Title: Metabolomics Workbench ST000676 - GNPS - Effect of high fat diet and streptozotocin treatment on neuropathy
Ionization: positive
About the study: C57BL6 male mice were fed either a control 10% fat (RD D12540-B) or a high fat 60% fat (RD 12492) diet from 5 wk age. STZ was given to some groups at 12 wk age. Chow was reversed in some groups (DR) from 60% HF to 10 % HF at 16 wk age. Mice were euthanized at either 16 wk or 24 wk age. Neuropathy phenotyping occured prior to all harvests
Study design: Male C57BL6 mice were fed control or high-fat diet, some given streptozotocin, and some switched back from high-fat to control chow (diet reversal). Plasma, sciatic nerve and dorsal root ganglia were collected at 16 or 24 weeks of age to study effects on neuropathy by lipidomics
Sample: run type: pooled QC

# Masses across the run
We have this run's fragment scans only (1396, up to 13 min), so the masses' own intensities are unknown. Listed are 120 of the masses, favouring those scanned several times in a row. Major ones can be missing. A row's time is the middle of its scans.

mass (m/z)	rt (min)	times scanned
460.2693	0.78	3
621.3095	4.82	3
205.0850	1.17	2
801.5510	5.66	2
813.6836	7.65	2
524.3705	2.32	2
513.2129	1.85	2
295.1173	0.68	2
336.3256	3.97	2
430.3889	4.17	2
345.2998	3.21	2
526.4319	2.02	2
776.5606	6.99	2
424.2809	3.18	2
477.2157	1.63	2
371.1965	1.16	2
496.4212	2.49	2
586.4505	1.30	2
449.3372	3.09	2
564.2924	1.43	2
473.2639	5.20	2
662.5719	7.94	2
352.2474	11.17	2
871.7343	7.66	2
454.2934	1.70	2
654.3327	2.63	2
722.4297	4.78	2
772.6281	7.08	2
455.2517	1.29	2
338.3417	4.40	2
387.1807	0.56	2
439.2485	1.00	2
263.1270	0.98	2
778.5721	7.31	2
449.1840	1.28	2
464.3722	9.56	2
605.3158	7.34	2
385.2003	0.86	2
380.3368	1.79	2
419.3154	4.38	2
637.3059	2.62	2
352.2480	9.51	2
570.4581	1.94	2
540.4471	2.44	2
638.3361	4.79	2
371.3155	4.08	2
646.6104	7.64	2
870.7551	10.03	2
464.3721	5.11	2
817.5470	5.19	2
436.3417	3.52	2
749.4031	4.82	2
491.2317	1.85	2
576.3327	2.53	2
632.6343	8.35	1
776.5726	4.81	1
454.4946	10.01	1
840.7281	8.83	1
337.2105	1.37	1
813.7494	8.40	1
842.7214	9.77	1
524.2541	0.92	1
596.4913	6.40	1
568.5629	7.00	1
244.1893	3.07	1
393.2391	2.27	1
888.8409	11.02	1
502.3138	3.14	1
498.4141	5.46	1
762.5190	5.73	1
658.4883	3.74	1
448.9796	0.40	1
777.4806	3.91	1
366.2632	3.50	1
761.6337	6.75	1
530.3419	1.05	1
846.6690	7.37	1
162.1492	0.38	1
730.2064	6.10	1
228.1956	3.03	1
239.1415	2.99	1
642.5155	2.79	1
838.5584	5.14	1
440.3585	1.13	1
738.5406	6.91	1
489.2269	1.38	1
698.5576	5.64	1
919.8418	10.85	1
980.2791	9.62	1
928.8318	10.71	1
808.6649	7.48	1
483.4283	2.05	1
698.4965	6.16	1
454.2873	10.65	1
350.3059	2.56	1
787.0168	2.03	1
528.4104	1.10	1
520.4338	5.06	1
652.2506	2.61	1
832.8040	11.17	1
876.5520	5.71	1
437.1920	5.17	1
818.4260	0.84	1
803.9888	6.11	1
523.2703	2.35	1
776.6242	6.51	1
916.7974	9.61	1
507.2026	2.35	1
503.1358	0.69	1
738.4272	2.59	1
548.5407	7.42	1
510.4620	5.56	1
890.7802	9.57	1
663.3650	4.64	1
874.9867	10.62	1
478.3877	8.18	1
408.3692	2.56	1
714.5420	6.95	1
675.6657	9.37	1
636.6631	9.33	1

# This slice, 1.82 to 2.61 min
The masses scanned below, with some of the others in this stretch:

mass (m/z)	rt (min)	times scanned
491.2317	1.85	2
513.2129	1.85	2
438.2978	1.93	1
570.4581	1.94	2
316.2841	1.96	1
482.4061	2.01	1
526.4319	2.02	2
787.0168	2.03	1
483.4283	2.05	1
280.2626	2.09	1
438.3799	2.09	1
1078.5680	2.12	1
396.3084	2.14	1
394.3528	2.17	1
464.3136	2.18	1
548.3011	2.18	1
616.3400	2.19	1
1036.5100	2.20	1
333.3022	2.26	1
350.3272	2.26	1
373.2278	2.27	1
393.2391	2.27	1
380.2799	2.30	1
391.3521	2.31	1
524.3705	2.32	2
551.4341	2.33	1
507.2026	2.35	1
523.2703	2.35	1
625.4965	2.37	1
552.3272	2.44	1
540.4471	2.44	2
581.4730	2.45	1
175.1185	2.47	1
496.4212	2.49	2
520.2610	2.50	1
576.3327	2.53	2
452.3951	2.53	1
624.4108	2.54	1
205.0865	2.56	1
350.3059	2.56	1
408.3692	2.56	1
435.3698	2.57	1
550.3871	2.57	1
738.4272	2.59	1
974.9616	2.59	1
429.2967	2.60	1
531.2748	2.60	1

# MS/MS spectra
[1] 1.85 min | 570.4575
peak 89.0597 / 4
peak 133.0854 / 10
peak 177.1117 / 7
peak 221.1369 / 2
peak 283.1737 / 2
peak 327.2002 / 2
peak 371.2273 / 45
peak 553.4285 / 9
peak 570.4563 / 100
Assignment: C29H64NO9+; most likely C29H60O9 as [M+NH4]+. No structure assigned. Estimated probability 0.96. Likely class: Organooxygen compounds.
Peaks:
- 89.0597 C4H9O2+
- 133.0854 C6H13O3+
- 177.1117 C8H17O4+
- 327.2002 C14H31O8+
- 371.2273 C16H35O9+
- 553.4285 C29H61O9+
- 570.4563 C29H64NO9+ precursor
Ranked candidates for C29H60O9 [M+NH4]+:
- CCCCCCCCCCCC(C)OCCOCCOCCOCCOCCOCCOCCOCCO: 0.23
- CCCCCCCCCCCCCOCCOCCOCCOCCOCCOCCOCCOCCO: 0.06
- CCCCCCC(CCCCCC)OCCOCCOCCOCCOCCOCCOCCOCCO (in silico): 0.03
- none of these: 0.68

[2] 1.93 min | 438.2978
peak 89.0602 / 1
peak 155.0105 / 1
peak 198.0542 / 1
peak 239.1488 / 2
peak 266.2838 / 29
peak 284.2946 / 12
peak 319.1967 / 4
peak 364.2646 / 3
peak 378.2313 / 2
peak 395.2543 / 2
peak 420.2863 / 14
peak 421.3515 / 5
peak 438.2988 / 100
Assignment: C21H44NO6P, [M+H]+: LPE O-16:1 or an isomer (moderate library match).
Peaks:
- 155.0105 C3H8O5P+
- 266.2838 C18H36N+
- 284.2946 C18H38NO+
- 420.2863 C21H43NO5P+
- 438.2988 C21H45NO6P+ precursor

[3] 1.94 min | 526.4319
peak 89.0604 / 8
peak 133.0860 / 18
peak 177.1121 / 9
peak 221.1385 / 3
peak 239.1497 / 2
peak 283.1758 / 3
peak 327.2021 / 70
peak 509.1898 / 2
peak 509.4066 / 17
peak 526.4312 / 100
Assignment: C27H60NO8+; most likely C27H56O8 as [M+NH4]+. No structure assigned. Estimated probability 0.92. Likely class: Organooxygen compounds.
Peaks:
- 283.1758 C12H27O7+
- 327.2021 C14H31O8+
- 509.4066 C27H57O8+
- 526.4312 C27H60NO8+ precursor

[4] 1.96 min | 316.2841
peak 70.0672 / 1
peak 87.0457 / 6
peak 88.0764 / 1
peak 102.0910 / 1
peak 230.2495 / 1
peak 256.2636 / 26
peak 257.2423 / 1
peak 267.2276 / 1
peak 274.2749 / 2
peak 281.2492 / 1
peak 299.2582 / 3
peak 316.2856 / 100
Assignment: The ion is C18H38NO3+. Estimated probability 1.00.
Peaks:
- 256.2636 C16H34NO+
- 274.2749 C16H36NO2+
- 299.2582 C18H35O3+
- 316.2856 C18H38NO3+ precursor
Ranked candidates for C18H37NO3 [M+H]+:
- 2-[dodecyl(2-hydroxyethyl)amino]ethyl acetate, CCCCCCCCCCCCN(CCO)CCOC(C)=O: 0.26
- none of these: 0.74

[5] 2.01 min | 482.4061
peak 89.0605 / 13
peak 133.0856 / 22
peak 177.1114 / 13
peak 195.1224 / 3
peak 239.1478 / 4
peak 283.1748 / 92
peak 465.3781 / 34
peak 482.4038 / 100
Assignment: C25H56NO7+; most likely C25H52O7 as [M+NH4]+. No structure assigned. Estimated probability 0.94.
Peaks:
- 239.1478 C10H23O6+
- 283.1748 C12H27O7+
- 465.3781 C25H53O7+
- 482.4038 C25H56NO7+ precursor
Ranked candidates for C25H52O7 [M+NH4]+:
- CCCCCCCCCCCCCOCCOCCOCCOCCOCCOCCO: 0.22
- CCCCCCCCCCCC(C)OCCOCCOCCOCCOCCOCCO (in silico): 0.10
- none of these: 0.68

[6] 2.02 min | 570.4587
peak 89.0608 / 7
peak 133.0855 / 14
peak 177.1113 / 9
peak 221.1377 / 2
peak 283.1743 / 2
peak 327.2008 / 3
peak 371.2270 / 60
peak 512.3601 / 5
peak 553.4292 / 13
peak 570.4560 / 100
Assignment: C29H64NO9+; most likely C29H60O9 as [M+NH4]+. No structure assigned. Estimated probability 0.96. Likely class: Organooxygen compounds.
Peaks:
- 133.0855 C6H13O3+
- 177.1113 C8H17O4+
- 221.1377 C10H21O5+
- 327.2008 C14H31O8+
- 371.2270 C16H35O9+
- 553.4292 C29H61O9+
- 570.4560 C29H64NO9+ precursor
Ranked candidates for C29H60O9 [M+NH4]+:
- CCCCCCCCCCCC(C)OCCOCCOCCOCCOCCOCCOCCOCCO: 0.23
- CCCCCCCCCCCCCOCCOCCOCCOCCOCCOCCOCCOCCO: 0.06
- CCCCCCC(CCCCCC)OCCOCCOCCOCCOCCOCCOCCOCCO (in silico): 0.03
- none of these: 0.68

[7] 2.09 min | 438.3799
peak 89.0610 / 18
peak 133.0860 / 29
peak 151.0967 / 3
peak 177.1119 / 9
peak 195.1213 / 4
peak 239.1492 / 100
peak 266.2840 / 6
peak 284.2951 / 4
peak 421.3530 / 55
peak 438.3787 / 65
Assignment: C23H52NO6+; most likely C23H48O6 as [M+NH4]+. No structure assigned. Estimated probability 0.98. Likely class: Organooxygen compounds.
Peaks:
- 195.1213 C8H19O5+
- 239.1492 C10H23O6+
- 421.3530 C23H49O6+
- 438.3787 C23H52NO6+ precursor
Ranked candidates for C23H48O6 [M+NH4]+:
- 2-[2-[2-[2-(2-tridecoxyethoxy)ethoxy]ethoxy]ethoxy]ethanol, CCCCCCCCCCCCCOCCOCCOCCOCCOCCO: 0.20
- CCCCCCCCCCCC(C)OCCOCCOCCOCCOCCO (in silico): 0.08
- CC(C)CC(C)CCCC(C)CCOCCOCCOCCOCCOCCO: 0.03
- none of these: 0.69

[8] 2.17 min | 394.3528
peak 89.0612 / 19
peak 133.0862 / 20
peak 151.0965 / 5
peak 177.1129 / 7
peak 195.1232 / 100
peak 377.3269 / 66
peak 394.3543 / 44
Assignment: C21H48NO5+; most likely C21H44O5 as [M+NH4]+. No structure assigned. Estimated probability 0.95.
Peaks:
- 151.0965 C6H15O4+
- 195.1232 C8H19O5+
- 377.3269 C21H45O5+
- 394.3543 C21H48NO5+ precursor
Ranked candidates for C21H44O5 [M+NH4]+:
- 2-[2-[2-(2-tridecoxyethoxy)ethoxy]ethoxy]ethanol, CCCCCCCCCCCCCOCCOCCOCCOCCO: 0.26
- 2-[2-[2-[2-(11-methyldodecoxy)ethoxy]ethoxy]ethoxy]ethanol, CC(C)CCCCCCCCCCOCCOCCOCCOCCO: 0.03
- none of these: 0.71

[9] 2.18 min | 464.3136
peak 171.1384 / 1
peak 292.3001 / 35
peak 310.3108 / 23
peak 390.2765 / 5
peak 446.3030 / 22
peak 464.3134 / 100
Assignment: Lipid LPE O-18:2 (C23H46NO6P, [M+H]+); chains and positions are not fixed. Estimated probability 0.95.
Peaks:
- 171.1384 C10H19O2+
- 292.3001 C20H38N+
- 310.3108 C20H40NO+
- 390.2765 C20H41NO4P+
- 446.3030 C23H45NO5P+
- 464.3134 C23H47NO6P+ precursor

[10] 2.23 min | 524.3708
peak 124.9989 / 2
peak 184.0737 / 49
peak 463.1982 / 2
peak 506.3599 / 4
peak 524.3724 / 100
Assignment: The ion is C26H55NO7P+. Estimated probability 1.00.
Peaks:
- 184.0737 C5H15NO4P+
- 506.3599 C26H53NO6P+
- 524.3724 C26H55NO7P+ precursor

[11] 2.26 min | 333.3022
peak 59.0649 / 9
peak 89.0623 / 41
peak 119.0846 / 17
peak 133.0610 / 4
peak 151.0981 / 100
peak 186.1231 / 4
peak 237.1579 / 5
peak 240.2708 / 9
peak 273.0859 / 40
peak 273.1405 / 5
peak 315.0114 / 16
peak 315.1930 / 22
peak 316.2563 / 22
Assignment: The ion is C19H41O4+. A better scan would help confirm this.

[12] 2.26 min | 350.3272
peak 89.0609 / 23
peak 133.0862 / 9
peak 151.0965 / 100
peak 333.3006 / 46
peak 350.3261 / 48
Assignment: [M+NH4]+ of C19H40O4; a weak lead is 2-[2-(2-tridecoxyethoxy)ethoxy]ethanol, CCCCCCCCCCCCCOCCOCCOCCO or something close to it. Estimated probability 0.51.
Peaks:
- 151.0965 C6H15O4+
- 333.3006 C19H41O4+
- 350.3261 C19H44NO4+ precursor

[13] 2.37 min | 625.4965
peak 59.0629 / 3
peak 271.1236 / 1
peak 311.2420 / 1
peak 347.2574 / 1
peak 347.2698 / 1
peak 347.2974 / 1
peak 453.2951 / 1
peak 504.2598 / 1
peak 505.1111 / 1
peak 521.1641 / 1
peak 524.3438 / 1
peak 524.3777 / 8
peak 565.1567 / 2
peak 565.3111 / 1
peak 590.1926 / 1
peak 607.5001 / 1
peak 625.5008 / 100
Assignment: Ion formula probably C32H69N2O9+. This ion alone may not settle the call. Estimated probability 0.59.
Peaks:
- 524.3777 C26H54NO9+
- 625.5008 C32H69N2O9+ precursor

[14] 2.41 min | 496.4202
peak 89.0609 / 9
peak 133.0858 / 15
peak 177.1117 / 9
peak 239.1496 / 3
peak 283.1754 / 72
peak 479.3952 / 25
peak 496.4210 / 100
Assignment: C26H58NO7+; most likely C26H54O7 as [M+NH4]+. No structure assigned. Estimated probability 0.99.
Peaks:
- 283.1754 C12H27O7+
- 479.3952 C26H55O7+
- 496.4210 C26H58NO7+ precursor

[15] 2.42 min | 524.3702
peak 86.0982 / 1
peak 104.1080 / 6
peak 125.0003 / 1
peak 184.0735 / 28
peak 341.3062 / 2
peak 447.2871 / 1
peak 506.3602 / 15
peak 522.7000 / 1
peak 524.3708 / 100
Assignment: [M+H]+ of LPC 18:0, C26H54NO7P (rule-based lipid annotation).
Peaks:
- 125.0003 C2H6O4P+
- 184.0735 C5H15NO4P+
- 341.3062 C21H41O3+
- 506.3602 C26H53NO6P+
- 524.3708 C26H55NO7P+ precursor

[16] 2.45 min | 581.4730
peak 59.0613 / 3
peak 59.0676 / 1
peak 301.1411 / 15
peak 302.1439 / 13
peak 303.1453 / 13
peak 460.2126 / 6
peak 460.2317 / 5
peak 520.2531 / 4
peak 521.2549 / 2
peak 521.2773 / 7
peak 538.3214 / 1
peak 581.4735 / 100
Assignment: Ion formula probably C30H65N2O8+. This ion alone may not settle the call.

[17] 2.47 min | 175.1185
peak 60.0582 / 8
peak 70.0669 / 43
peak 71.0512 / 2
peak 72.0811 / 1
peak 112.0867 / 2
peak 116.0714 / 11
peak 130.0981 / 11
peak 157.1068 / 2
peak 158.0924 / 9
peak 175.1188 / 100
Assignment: Putatively Arginine (C6H14N4O2, [M+H]+): N=C(N)NCCCC(N)C(=O)O.
Peaks:
- 72.0811 C4H10N+
- 112.0867 C5H10N3+
- 116.0714 C5H10NO2+
- 130.0981 C5H12N3O+
- 158.0924 C6H12N3O2+
- 175.1188 C6H15N4O2+ precursor

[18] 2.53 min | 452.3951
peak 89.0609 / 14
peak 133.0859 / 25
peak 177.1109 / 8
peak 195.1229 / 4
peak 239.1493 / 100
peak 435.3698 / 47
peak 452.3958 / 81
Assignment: C24H54NO6+; most likely C24H50O6 as [M+NH4]+. No structure assigned. Estimated probability 0.98.
Peaks:
- 239.1493 C10H23O6+
- 435.3698 C24H51O6+
- 452.3958 C24H54NO6+ precursor
Ranked candidates for C24H50O6 [M+NH4]+:
- CCCCCCCCCCCCCCOCCOCCOCCOCCOCCO: 0.43
- CCCCCCCCCCCCC(C)OCCOCCOCCOCCOCCO (in silico): 0.05
- none of these: 0.52

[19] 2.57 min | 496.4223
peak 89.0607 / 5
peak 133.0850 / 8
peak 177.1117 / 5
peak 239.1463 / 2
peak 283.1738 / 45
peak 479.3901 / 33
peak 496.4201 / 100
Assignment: C26H58NO7+; most likely C26H54O7 as [M+NH4]+. No structure assigned. Estimated probability 0.99.
Peaks:
- 283.1738 C12H27O7+
- 496.4201 C26H58NO7+ precursor

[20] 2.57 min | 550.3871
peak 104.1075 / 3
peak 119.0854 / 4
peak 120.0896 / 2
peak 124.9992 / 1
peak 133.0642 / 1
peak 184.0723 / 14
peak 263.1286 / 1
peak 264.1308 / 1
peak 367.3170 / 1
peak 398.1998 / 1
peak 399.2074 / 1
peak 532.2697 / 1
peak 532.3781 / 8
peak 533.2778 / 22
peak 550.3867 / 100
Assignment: [M+H]+ of LPC 20:1, C28H56NO7P (rule-based lipid annotation).
Peaks:
- 104.1075 C5H14NO+
- 119.0854 C9H11+
- 184.0723 C5H15NO4P+
- 532.3781 C28H55NO6P+
- 550.3867 C28H57NO7P+ precursor

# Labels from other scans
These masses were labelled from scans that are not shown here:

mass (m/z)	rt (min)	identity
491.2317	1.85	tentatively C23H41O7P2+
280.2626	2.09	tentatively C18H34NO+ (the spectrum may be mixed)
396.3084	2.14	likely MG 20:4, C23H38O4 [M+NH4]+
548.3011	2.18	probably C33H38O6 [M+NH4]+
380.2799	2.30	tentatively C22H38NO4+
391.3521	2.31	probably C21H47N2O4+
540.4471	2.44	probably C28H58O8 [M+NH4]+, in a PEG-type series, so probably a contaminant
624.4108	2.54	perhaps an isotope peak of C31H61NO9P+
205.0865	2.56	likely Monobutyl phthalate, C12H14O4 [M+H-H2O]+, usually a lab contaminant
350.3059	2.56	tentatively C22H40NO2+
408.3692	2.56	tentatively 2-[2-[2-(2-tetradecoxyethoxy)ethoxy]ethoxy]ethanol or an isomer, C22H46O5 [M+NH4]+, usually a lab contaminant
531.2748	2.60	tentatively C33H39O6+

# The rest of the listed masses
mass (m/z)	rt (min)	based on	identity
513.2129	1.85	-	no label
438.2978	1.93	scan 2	tentatively LPE O-16:1 or an isomer, C21H44NO6P [M+H]+
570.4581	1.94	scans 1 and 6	probably C29H60O9 [M+NH4]+, in a PEG-type series, so probably a contaminant
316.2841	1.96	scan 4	C18H38NO3+
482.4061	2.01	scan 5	probably C25H52O7 [M+NH4]+, in a PEG-type series, so probably a contaminant
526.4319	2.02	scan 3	probably C27H56O8 [M+NH4]+, in a PEG-type series, so probably a contaminant
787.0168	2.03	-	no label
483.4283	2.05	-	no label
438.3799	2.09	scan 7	probably C23H48O6 [M+NH4]+, in a PEG-type series, so probably a contaminant
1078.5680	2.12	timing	probably [2M+NH4]+ of the molecule that gives 548.3011 (C33H38O6)
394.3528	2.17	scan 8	probably C21H44O5 [M+NH4]+, in a PEG-type series, so probably a contaminant
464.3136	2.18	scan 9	LPE O-18:2, C23H46NO6P [M+H]+
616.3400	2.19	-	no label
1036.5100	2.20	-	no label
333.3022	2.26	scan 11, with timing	probably [M+H]+ of the molecule that gives 350.3272 (tentatively 2-[2-(2-tridecoxyethoxy)ethoxy]ethanol or an isomer), usually a lab contaminant
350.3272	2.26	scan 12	tentatively 2-[2-(2-tridecoxyethoxy)ethoxy]ethanol or an isomer, C19H40O4 [M+NH4]+, usually a lab contaminant
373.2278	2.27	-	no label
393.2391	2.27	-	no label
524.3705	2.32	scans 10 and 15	LPC 18:0, C26H54NO7P [M+H]+
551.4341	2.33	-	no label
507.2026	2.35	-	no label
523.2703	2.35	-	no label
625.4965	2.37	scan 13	tentatively C32H69N2O9+
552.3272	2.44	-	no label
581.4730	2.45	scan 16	tentatively C30H65N2O8+
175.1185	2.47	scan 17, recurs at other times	putatively Arginine, C6H14N4O2 [M+H]+ (perhaps background, or a peak's tail)
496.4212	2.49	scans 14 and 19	probably C26H54O7 [M+NH4]+, in a PEG-type series, so probably a contaminant
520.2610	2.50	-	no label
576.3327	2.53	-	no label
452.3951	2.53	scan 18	probably C24H50O6 [M+NH4]+, in a PEG-type series, so probably a contaminant
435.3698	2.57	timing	probably [M+H]+ of the molecule that gives 452.3951 (C24H50O6), in a PEG-type series, so probably a contaminant
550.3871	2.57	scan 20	LPC 20:1, C28H56NO7P [M+H]+
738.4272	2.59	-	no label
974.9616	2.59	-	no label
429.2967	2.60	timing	probably [M+K]+ of the molecule that gives 408.3692 (C22H46O5), usually a lab contaminant

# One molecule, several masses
- At 2.18 min, 2 masses probably come from one molecule, C33H38O6: 548.3011 [M+NH4]+ and 1078.5680 [2M+NH4]+.
- At 2.26 min, 2 masses probably come from one molecule, tentatively 2-[2-(2-tridecoxyethoxy)ethoxy]ethanol or an isomer (C19H40O4), usually a lab contaminant: 350.3272 [M+NH4]+ and 333.3022 [M+H]+.
- At 2.53 min, 2 masses probably come from one molecule, C24H50O6, in a PEG-type series, so probably a contaminant: 452.3951 [M+NH4]+ and 435.3698 [M+H]+.
- At 2.56 min, 2 masses probably come from one molecule, tentatively 2-[2-[2-(2-tetradecoxyethoxy)ethoxy]ethoxy]ethanol or an isomer (C22H46O5), usually a lab contaminant: 408.3692 [M+NH4]+ and 429.2967 [M+K]+.